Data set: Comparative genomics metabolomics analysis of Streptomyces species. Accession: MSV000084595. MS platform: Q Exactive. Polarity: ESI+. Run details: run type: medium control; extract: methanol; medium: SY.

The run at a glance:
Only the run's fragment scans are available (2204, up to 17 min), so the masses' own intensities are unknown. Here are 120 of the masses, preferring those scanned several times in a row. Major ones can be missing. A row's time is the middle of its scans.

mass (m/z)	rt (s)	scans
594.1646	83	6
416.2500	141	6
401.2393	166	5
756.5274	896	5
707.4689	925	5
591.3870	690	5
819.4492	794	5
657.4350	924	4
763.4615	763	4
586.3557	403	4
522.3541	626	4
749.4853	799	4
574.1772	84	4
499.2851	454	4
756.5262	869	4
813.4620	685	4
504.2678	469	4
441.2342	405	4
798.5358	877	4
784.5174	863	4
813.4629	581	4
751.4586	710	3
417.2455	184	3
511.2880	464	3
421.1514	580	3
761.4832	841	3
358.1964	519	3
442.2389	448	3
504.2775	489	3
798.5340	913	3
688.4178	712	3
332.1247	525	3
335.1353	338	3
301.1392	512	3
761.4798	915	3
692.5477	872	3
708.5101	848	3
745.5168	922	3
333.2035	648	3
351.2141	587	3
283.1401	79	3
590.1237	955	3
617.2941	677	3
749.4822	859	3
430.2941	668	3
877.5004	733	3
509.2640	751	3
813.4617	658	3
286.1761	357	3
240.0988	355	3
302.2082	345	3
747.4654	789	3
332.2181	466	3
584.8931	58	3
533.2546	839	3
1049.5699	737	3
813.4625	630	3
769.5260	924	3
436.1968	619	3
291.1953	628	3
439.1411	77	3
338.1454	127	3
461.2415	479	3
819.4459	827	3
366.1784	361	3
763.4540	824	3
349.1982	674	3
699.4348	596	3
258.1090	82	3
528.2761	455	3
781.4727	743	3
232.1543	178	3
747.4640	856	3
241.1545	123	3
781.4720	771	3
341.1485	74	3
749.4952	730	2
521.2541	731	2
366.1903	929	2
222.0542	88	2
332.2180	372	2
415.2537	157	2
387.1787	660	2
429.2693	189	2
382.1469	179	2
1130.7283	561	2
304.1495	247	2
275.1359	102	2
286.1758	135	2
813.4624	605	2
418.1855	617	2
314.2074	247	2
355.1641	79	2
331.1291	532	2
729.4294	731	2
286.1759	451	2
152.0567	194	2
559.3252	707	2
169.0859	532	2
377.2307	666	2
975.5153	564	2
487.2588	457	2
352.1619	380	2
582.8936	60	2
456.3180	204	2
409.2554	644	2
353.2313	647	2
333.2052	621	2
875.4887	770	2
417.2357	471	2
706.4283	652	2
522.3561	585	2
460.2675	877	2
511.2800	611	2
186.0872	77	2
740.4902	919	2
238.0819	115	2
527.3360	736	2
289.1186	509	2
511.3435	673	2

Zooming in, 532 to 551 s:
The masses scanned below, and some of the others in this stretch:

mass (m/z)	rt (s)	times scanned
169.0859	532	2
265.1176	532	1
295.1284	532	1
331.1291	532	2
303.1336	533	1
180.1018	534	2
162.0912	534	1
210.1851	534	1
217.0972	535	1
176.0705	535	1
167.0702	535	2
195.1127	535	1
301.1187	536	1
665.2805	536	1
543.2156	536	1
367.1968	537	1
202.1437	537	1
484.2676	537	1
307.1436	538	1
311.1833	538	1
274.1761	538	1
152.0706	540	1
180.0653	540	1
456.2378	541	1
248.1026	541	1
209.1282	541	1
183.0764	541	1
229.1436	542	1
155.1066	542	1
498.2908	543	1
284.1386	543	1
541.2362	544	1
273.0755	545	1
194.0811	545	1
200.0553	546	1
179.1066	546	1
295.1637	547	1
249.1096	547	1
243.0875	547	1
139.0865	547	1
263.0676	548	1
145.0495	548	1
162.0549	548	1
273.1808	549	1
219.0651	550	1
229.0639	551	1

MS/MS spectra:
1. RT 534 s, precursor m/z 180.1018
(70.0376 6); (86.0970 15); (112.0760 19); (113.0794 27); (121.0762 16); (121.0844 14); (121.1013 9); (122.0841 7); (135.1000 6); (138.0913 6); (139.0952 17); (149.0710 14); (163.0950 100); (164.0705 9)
The ion is C10H14NO2+. This scan alone may not settle the call. Much of the strong signal is not assigned to this ion.

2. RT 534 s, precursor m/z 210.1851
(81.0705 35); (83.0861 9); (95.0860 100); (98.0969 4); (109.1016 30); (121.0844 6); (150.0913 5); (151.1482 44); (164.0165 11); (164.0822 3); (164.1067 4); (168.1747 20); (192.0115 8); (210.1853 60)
The ion is C13H24NO+. Confidence 1.00.
Candidates for C13H23NO [M+H]+, with the chance of each: N-[(2E,4E)-undeca-2,4-dienyl]acetamide, CCCCCCC=CC=CCNC(C)=O: 0.12; none of these: 0.88
Fragment ions: 81.0705 = C6H9+; 83.0861 = C6H11+; 95.0860 = C7H11+; 98.0969 = C6H12N+; 109.1016 = C8H13+; 151.1482 = C11H19+ loss of C2H5NO; 168.1747 = C11H22N+ loss of C2H2O; 210.1853 = precursor

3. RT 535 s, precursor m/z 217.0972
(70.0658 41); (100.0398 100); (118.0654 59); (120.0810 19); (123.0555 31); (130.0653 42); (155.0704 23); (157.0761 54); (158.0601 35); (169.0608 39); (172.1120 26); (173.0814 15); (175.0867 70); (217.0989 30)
The ion is C12H13N2O2+. Confidence 1.00.
Fragment ions: 70.0658 = C4H8N+; 100.0398 = C4H6NO2+; 118.0654 = C8H8N+ loss of C4H5NO2; 120.0810 = C8H10N+ loss of C4H3NO2; 123.0555 = C6H7N2O+ loss of C6H6O; 130.0653 = C9H8N+ loss of C3H5NO2; 157.0761 = C10H9N2+ loss of C2H4O2; 158.0601 = C10H8NO+ loss of C2H5NO; 175.0867 = C10H11N2O+ loss of C2H2O; 217.0989 = precursor

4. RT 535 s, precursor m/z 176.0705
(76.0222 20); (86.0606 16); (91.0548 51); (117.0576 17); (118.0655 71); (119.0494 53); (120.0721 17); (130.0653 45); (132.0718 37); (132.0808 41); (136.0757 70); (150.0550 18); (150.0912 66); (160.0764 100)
The ion is C10H10NO2+. Confidence 1.00.
Fragment ions: 91.0548 = C7H7+ loss of C3H3NO2; 117.0576 = C8H7N+•; 118.0655 = C8H8N+ loss of C2H2O2; 119.0494 = C8H7O+ loss of C2H3NO; 130.0653 = C9H8N+ loss of CH2O2; 132.0808 = C9H10N+ loss of CO2; 150.0550 = C8H8NO2+ loss of C2H2

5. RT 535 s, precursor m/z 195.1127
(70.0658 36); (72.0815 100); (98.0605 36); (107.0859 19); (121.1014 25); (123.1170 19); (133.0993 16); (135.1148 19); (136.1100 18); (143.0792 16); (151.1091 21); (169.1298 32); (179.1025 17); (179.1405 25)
Ion C10H15N2O2+, likely [M+H]+ of C10H14N2O2; structure open. Confidence 0.91.
Fragment ions: 70.0658 = C4H8N+; 72.0815 = C4H10N+; 98.0605 = C5H8NO+ loss of C5H7NO; 107.0859 = C8H11+ loss of C2H4N2O2; 121.1014 = C9H13+ loss of CH2N2O2; 123.1170 = C9H15+ loss of CN2O2

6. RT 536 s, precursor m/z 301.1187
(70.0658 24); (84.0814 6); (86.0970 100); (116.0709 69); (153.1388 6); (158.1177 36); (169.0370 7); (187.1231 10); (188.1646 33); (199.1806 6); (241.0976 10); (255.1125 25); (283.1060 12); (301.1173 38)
Best ion formula, uncertain: C16H17N2O4+. This scan alone may not settle the call.

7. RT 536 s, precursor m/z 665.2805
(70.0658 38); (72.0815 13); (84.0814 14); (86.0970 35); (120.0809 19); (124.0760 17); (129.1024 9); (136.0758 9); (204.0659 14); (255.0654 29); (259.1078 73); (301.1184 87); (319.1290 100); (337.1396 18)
Fragments with one fitting formula: 136.0758 C8H10NO+, 129.1024 C6H13N2O+, 124.0760 C7H10NO+, 120.0809 C8H10N+, 86.0970 C5H12N+, 84.0814 C5H10N+, 72.0815 C4H10N+, 70.0658 C4H8N+. Often a marker: 120.0809 (phenylalanine immonium), 70.0658 (proline immonium); isomers are possible. Ranked ion formulas (unconfirmed): C34H41N4O10+, score 0.09. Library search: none.

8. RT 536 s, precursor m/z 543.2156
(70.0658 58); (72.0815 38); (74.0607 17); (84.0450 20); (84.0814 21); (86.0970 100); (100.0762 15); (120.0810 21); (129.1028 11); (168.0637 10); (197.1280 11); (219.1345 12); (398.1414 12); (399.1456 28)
Best ion formula, uncertain: C22H36N2NaO12+. Another ion of the same compound would help confirm this. Confidence 0.68.
Fragment ions: 70.0658 = C4H8N+; 72.0815 = C4H10N+; 74.0607 = C3H8NO+; 84.0450 = C4H6NO+; 84.0814 = C5H10N+; 86.0970 = C5H12N+; 100.0762 = C5H10NO+; 120.0810 = C8H10N+; 129.1028 = C6H13N2O+; 168.0637 = C6H11NNaO3+; 197.1280 = C10H17N2O2+; 219.1345 = C9H19N2O4+; 398.1414 = C16H25NNaO9+

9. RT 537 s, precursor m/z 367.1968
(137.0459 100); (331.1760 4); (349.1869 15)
Losses from the precursor: H2O to 349.1869. Ranked ion formulas (unconfirmed): C17H27N4O5+, score 0.70. The first would be C17H26N4O5 as [M+H]+. If C17H27N4O5+: fragment formulas: 349.1869 C17H25N4O4+, 137.0459 C5H5N4O+. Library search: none.

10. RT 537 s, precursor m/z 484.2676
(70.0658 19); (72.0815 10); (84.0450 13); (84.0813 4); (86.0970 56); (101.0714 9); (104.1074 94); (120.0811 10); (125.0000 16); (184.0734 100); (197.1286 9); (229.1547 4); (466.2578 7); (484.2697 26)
Ion C21H43NO9P+, likely [M+H]+ of C21H42NO9P; structure open. Confidence 0.93. Likely class: Glycerophospholipids.
Fragment ions: 70.0658 = C4H8N+; 72.0815 = C4H10N+; 84.0450 = C4H6NO+; 84.0813 = C5H10N+; 86.0970 = C5H12N+; 104.1074 = C5H14NO+; 120.0811 = C8H10N+; 125.0000 = C2H6O4P+; 184.0734 = C5H15NO4P+; 466.2578 = C21H41NO8P+ loss of H2O; 484.2697 = precursor

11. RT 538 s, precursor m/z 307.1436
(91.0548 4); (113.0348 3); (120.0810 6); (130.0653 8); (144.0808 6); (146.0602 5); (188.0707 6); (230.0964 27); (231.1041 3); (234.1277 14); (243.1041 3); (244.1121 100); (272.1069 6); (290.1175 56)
The ion is C19H19N2O2+. Confidence 1.00.
Fragment ions: 120.0810 = C8H10N+; 130.0653 = C9H8N+; 144.0808 = C10H10N+; 146.0602 = C9H8NO+; 188.0707 = C11H10NO2+; 230.0964 = C17H12N+ loss of C2H7NO2; 234.1277 = C17H16N+ loss of C2H3NO2; 244.1121 = C18H14N+ loss of CH5NO2; 272.1069 = C19H14NO+ loss of H2O + NH3; 290.1175 = C19H16NO2+ loss of NH3

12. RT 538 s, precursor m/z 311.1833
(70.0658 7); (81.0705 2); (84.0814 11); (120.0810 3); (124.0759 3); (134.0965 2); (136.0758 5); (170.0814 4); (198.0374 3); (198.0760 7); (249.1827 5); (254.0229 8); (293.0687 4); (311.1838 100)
Fragments with one fitting formula: 136.0758 C8H10NO+, 134.0965 C9H12N+, 124.0759 C7H10NO+, 120.0810 C8H10N+, 84.0814 C5H10N+, 81.0705 C6H9+, 70.0658 C4H8N+. Often a marker: 136.0758 (tyrosine immonium), 120.0810 (phenylalanine immonium), 84.0814 (lysine or pipecolate immonium); isomers are possible. No confident formula. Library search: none.

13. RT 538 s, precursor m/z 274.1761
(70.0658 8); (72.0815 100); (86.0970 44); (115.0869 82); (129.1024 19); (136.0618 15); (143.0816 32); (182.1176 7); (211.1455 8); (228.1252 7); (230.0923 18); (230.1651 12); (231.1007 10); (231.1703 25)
Ion C12H24N3O4+, likely [M+H]+ of C12H23N3O4; structure open. Confidence 0.71.
Candidates for C12H23N3O4 [M+H]+, with the chance of each: Ala-Ala-Ile, CCC(C)C(NC(=O)C(C)NC(=O)C(C)N)C(=O)O: 0.14; none of these: 0.86
Fragment ions: 70.0658 = C4H8N+; 72.0815 = C4H10N+; 86.0970 = C5H12N+; 115.0869 = C5H11N2O+; 129.1024 = C6H13N2O+; 143.0816 = C6H11N2O2+; 182.1176 = C10H16NO2+ loss of C2H8N2O2; 231.1703 = C11H23N2O3+ loss of HNCO

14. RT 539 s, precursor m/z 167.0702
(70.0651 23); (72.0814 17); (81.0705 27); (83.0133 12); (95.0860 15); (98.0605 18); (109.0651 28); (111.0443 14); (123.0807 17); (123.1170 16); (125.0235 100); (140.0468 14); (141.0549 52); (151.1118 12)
Losses from the precursor: C3H6 to 125.0235, CO2 to 123.0807, C3H2O3 to 81.0705. Fragments with one fitting formula: 141.0549 C7H9O3+, 125.0235 C6H5O3+, 123.0807 C8H11O+, 111.0443 C6H7O2+, 109.0651 C7H9O+, 98.0605 C5H8NO+, 95.0860 C7H11+, 83.0133 C4H3O2+, 81.0705 C6H9+. No confident formula. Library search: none.

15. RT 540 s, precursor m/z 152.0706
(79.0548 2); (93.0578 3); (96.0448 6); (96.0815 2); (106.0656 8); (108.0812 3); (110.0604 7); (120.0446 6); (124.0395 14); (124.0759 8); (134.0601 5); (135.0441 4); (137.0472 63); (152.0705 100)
The ion is C8H10NO2+. Confidence 1.00.
Fragment ions: 96.0448 = C5H6NO+ loss of C3H4O; 106.0656 = C7H8N+ loss of CH2O2; 108.0812 = C7H10N+ loss of CO2; 110.0604 = C6H8NO+ loss of C2H2O; 120.0446 = C7H6NO+ loss of CH4O; 124.0395 = C6H6NO2+ loss of C2H4; 124.0759 = C7H10NO+ loss of CO; 134.0601 = C8H8NO+ loss of H2O; 135.0441 = C8H7O2+ loss of NH3; 137.0472 = C7H7NO2+•; 152.0705 = precursor

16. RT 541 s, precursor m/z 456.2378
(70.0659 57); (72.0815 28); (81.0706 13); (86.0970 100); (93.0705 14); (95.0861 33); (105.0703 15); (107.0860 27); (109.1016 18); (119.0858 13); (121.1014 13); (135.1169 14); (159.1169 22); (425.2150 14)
Best ion formula, uncertain: C26H34NO6+. Confidence 0.57.
Candidates for C26H33NO6 [M+H]+, with the chance of each: Erythroskyrin, CC1CC2OC(C=CC=CC=CC=CC=CC(O)=C3C(=O)C(C(C)C)N(C)C3=O)C(O)C2O1: 0.10; none of these: 0.90
Fragment ions: 70.0659 = C4H8N+; 72.0815 = C4H10N+; 81.0706 = C6H9+; 86.0970 = C5H12N+; 93.0705 = C7H9+; 95.0861 = C7H11+; 105.0703 = C8H9+; 107.0860 = C8H11+; 109.1016 = C8H13+; 119.0858 = C9H11+; 121.1014 = C9H13+; 135.1169 = C10H15+; 159.1169 = C12H15+

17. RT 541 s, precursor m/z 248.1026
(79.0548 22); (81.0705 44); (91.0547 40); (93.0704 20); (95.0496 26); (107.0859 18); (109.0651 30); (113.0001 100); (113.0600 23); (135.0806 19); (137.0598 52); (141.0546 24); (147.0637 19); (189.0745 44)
Fragments with one fitting formula: 141.0546 C7H9O3+, 135.0806 C9H11O+, 113.0600 C6H9O2+, 109.0651 C7H9O+, 107.0859 C8H11+, 95.0496 C6H7O+, 93.0704 C7H9+, 91.0547 C7H7+, 81.0705 C6H9+, 79.0548 C6H7+. Often a marker: 91.0547 (benzyl or tropylium); isomers are possible. No confident formula. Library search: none.

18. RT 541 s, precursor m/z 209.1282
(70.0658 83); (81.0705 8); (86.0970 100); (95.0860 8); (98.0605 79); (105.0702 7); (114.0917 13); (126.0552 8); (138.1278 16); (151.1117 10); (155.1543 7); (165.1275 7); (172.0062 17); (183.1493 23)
The ion is C11H17N2O2+. Confidence 0.99.
Fragment ions: 70.0658 = C4H8N+; 81.0705 = C6H9+; 86.0970 = C5H12N+; 95.0860 = C7H11+; 98.0605 = C5H8NO+; 105.0702 = C8H9+; 114.0917 = C6H12NO+ loss of C5H5NO; 126.0552 = C6H8NO2+ loss of C5H9N; 138.1278 = C9H16N+ loss of C2HNO2; 151.1117 = C10H15O+ loss of CH2N2O

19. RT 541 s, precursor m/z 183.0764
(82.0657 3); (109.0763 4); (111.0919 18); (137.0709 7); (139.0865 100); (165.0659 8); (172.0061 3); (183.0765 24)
Ion C8H11N2O3+, likely [M+H]+ of C8H10N2O3; structure open. Confidence 0.70.
Fragment ions: 109.0763 = C6H9N2+ loss of C2H2O3; 111.0919 = C6H11N2+ loss of C2O3; 137.0709 = C7H9N2O+ loss of CH2O2; 139.0865 = C7H11N2O+ loss of CO2; 165.0659 = C8H9N2O2+ loss of H2O; 183.0765 = precursor

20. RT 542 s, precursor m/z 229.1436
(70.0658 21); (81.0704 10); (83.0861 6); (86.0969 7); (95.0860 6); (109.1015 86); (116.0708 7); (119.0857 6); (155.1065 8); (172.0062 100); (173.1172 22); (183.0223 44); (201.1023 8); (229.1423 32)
Fragments with one fitting formula: 109.1015 C8H13+, 95.0860 C7H11+, 86.0969 C5H12N+, 83.0861 C6H11+, 81.0704 C6H9+, 70.0658 C4H8N+. Often a marker: 70.0658 (proline immonium); isomers are possible. No confident formula. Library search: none.

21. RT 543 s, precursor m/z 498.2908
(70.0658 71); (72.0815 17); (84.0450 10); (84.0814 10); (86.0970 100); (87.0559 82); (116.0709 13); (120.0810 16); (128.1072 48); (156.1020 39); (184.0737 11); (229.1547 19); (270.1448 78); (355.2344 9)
Ion C23H40N5O7+, likely [M+H]+ of C23H39N5O7; structure open. Confidence 0.97.
Fragment ions: 70.0658 = C4H8N+; 72.0815 = C4H10N+; 84.0450 = C4H6NO+; 84.0814 = C5H10N+; 86.0970 = C5H12N+; 87.0559 = C3H7N2O+; 116.0709 = C5H10NO2+; 120.0810 = C8H10N+; 128.1072 = C7H14NO+; 156.1020 = C8H14NO2+; 229.1547 = C11H21N2O3+; 270.1448 = C12H20N3O4+; 355.2344 = C17H31N4O4+

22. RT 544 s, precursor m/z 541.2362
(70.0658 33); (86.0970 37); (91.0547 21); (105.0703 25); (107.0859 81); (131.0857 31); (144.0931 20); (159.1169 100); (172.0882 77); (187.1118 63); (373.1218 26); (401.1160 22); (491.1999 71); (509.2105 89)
Best ion formula, uncertain: C29H37N2O6S+. Confidence 0.64.
Fragment ions: 70.0658 = C4H8N+; 86.0970 = C5H12N+; 91.0547 = C7H7+; 105.0703 = C8H9+; 107.0859 = C8H11+; 131.0857 = C10H11+; 144.0931 = C11H12+•; 159.1169 = C12H15+; 172.0882 = C12H12O+•; 187.1118 = C13H15O+; 373.1218 = C19H21N2O4S+; 401.1160 = C20H21N2O5S+; 491.1999 = C28H31N2O4S+; 509.2105 = C28H33N2O5S+ loss of CH4O

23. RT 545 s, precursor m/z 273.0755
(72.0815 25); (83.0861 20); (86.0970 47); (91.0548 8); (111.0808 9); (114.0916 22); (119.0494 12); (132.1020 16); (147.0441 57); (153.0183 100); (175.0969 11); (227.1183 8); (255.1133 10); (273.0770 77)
Fragments with one fitting formula: 132.1020 C6H14NO2+, 114.0916 C6H12NO+, 111.0808 C7H11O+, 91.0548 C7H7+, 86.0970 C5H12N+, 83.0861 C6H11+, 72.0815 C4H10N+. No confident formula. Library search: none.

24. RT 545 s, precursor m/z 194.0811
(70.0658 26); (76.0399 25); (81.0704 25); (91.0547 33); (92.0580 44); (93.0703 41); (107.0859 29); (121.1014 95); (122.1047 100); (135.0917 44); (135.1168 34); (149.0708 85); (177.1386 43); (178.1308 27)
Ion C10H12NO3+, likely [M+H]+ of C10H11NO3; structure open. Much of the strong signal is not assigned to this ion.

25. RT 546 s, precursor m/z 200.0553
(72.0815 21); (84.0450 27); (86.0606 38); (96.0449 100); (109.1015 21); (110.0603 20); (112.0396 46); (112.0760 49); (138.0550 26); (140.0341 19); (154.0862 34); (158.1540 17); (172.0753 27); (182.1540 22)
Tentatively Clavulanic acid, O=C(O)C1C(=CCO)OC2CC(=O)N21 or a related isomer (C8H9NO5, [M+H]+). Confidence 0.62.
Candidates for C8H9NO5 [M+H]+, with the chance of each: Clavulanic acid, O=C(O)C1C(=CCO)OC2CC(=O)N21: 0.43; 2-(prop-2-ynoylamino)pentanedioic acid, C#CC(=O)NC(CCC(=O)O)C(=O)O: 0.25; none of these: 0.32
Fragment ions: 84.0450 = C4H6NO+; 86.0606 = C4H8NO+; 96.0449 = C5H6NO+; 110.0603 = C6H8NO+ loss of C2H2O4; 112.0396 = C5H6NO2+ loss of C3H4O3; 112.0760 = C6H10NO+ loss of C2O4; 138.0550 = C7H8NO2+ loss of CH2O3; 140.0341 = C6H6NO3+ loss of C2H4O2

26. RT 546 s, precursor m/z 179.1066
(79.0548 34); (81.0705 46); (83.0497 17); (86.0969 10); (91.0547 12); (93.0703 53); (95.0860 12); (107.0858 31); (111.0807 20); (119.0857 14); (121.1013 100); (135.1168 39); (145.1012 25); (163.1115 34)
Losses from the precursor: CO2 to 135.1168, C2H4O2 to 119.0857. Fragments with one fitting formula: 145.1012 C11H13+, 135.1168 C10H15+, 121.1013 C9H13+, 119.0857 C9H11+, 111.0807 C7H11O+, 107.0858 C8H11+, 95.0860 C7H11+, 93.0703 C7H9+, 91.0547 C7H7+, 86.0969 C5H12N+, 83.0497 C5H7O+, 81.0705 C6H9+, 79.0548 C6H7+. No confident formula. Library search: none.

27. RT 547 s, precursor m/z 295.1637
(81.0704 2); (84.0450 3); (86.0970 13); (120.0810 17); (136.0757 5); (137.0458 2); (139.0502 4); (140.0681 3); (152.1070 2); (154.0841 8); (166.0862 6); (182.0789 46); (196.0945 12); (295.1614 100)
Fragments with one fitting formula: 152.1070 C9H14NO+, 139.0502 C6H7N2O2+, 136.0757 C8H10NO+, 120.0810 C8H10N+, 86.0970 C5H12N+, 84.0450 C4H6NO+. Often a marker: 120.0810 (phenylalanine immonium), 86.0970 (leucine or isoleucine immonium); isomers are possible. No confident formula. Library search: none.

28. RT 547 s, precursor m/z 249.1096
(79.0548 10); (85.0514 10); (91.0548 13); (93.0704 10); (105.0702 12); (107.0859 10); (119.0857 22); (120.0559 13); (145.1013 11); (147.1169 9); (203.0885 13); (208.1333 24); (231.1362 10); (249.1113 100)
Fragments with one fitting formula: 147.1169 C11H15+, 120.0559 C6H6N3+, 119.0857 C9H11+, 107.0859 C8H11+, 105.0702 C8H9+, 93.0704 C7H9+, 91.0548 C7H7+, 79.0548 C6H7+. Often a marker: 91.0548 (benzyl or tropylium); isomers are possible. No confident formula. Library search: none.

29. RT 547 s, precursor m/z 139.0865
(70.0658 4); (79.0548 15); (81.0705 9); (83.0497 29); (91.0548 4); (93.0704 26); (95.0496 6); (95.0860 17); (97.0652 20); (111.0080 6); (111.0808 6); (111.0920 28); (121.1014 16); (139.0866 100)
The ion is C7H11N2O+. Confidence 0.99.
Fragment ions: 70.0658 = C4H8N+ loss of C3H3NO; 79.0548 = C6H7+ loss of CH4N2O; 81.0705 = C6H9+ loss of CH2N2O; 83.0497 = C5H7O+ loss of C2H4N2; 95.0496 = C6H7O+ loss of CH4N2; 97.0652 = C6H9O+ loss of CH2N2; 111.0920 = C6H11N2+ loss of CO; 139.0866 = precursor

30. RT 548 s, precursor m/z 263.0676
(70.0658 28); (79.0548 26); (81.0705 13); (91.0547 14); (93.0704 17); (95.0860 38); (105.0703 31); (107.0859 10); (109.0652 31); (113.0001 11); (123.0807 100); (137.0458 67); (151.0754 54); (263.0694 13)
Fragments with one fitting formula: 137.0458 C5H5N4O+, 123.0807 C8H11O+, 109.0652 C7H9O+, 107.0859 C8H11+, 105.0703 C8H9+, 95.0860 C7H11+, 93.0704 C7H9+, 91.0547 C7H7+, 81.0705 C6H9+, 79.0548 C6H7+. No confident formula. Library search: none.

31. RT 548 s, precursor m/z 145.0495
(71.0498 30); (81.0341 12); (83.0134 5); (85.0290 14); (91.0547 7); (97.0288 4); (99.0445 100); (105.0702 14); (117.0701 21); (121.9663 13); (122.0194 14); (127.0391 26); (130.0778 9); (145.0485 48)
The ion is C6H9O4+. Confidence 1.00.
Fragment ions: 71.0498 = C4H7O+ loss of C2H2O3; 81.0341 = C5H5O+ loss of CH2O2 + H2O; 83.0134 = C4H3O2+ loss of C2H6O2; 85.0290 = C4H5O2+ loss of C2H4O2; 97.0288 = C5H5O2+ loss of CH4O2; 99.0445 = C5H7O2+ loss of CH2O2; 127.0391 = C6H7O3+ loss of H2O; 145.0485 = precursor

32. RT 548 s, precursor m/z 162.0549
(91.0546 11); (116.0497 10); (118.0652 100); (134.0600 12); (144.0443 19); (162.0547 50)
C9H7NO2, seen as [M+H]+. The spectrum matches Indole-3-carboxylic acid, O=C(O)c1c[nH]c2ccccc12 (MSI level 2).
Fragment ions: 91.0546 = C7H7+ loss of C2HNO2; 116.0497 = C8H6N+ loss of CH2O2; 118.0652 = C8H8N+ loss of CO2; 134.0600 = C8H8NO+ loss of CO; 144.0443 = C9H6NO+ loss of H2O; 162.0547 = precursor

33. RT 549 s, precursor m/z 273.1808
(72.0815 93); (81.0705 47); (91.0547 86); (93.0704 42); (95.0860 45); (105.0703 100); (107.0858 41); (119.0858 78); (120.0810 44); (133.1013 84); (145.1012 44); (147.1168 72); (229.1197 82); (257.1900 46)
Ion C13H25N2O4+, likely [M+H]+ of C13H24N2O4; structure open. Another ion of the same compound would help confirm this. Confidence 0.91.
Fragment ions: 72.0815 = C4H10N+; 81.0705 = C6H9+; 91.0547 = C7H7+; 93.0704 = C7H9+; 95.0860 = C7H11+; 105.0703 = C8H9+; 107.0858 = C8H11+; 119.0858 = C9H11+; 120.0810 = C8H10N+; 133.1013 = C10H13+; 145.1012 = C11H13+; 147.1168 = C11H15+; 229.1197 = C10H17N2O4+ loss of C3H8

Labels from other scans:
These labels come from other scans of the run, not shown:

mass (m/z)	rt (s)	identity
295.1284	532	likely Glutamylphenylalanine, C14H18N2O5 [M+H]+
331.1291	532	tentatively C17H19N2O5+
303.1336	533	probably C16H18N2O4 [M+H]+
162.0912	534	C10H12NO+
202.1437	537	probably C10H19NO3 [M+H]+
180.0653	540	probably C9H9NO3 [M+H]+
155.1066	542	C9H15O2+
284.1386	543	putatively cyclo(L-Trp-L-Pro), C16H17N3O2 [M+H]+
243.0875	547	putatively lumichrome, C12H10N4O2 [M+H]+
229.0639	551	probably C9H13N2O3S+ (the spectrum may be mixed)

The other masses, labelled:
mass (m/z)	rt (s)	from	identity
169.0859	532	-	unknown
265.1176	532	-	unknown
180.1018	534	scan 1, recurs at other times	probably C10H14NO2+ (the spectrum may be mixed) (perhaps background, or a peak's tail)
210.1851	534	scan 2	C13H24NO+
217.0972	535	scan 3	C12H13N2O2+
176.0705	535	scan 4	C10H10NO2+
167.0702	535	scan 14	unknown
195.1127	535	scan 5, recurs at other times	probably C10H14N2O2 [M+H]+ (perhaps background, or a peak's tail)
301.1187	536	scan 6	tentatively C16H17N2O4+
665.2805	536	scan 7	unknown
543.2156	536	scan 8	tentatively C22H36N2NaO12+
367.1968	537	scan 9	unknown
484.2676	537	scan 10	probably C21H42NO9P [M+H]+
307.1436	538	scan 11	C19H19N2O2+
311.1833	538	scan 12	unknown
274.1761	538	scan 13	probably C12H23N3O4 [M+H]+
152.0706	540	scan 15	C8H10NO2+
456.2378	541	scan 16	tentatively C26H34NO6+
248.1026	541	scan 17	unknown
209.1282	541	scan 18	C11H17N2O2+
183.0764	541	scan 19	probably C8H10N2O3 [M+H]+
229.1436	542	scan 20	unknown
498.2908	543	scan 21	probably C23H39N5O7 [M+H]+
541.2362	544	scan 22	tentatively C29H37N2O6S+
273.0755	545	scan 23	unknown
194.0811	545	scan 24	probably C10H11NO3 [M+H]+ (the spectrum may be mixed)
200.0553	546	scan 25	tentatively Clavulanic acid or an isomer, C8H9NO5 [M+H]+
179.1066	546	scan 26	unknown
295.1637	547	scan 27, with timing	probably [M+Na]+ of the molecule that gives 273.1808 (C13H24N2O4)
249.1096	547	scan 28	unknown
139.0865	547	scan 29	C7H11N2O+
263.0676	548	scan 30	unknown
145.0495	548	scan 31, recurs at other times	C6H9O4+ (perhaps background, or a peak's tail)
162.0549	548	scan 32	putatively Indole-3-carboxylic acid, C9H7NO2 [M+H]+
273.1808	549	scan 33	probably C13H24N2O4 [M+H]+
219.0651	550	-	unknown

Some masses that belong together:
- At 549 s, 2 masses probably come from one molecule, C13H24N2O4: 273.1808 [M+H]+ and 295.1637 [M+Na]+.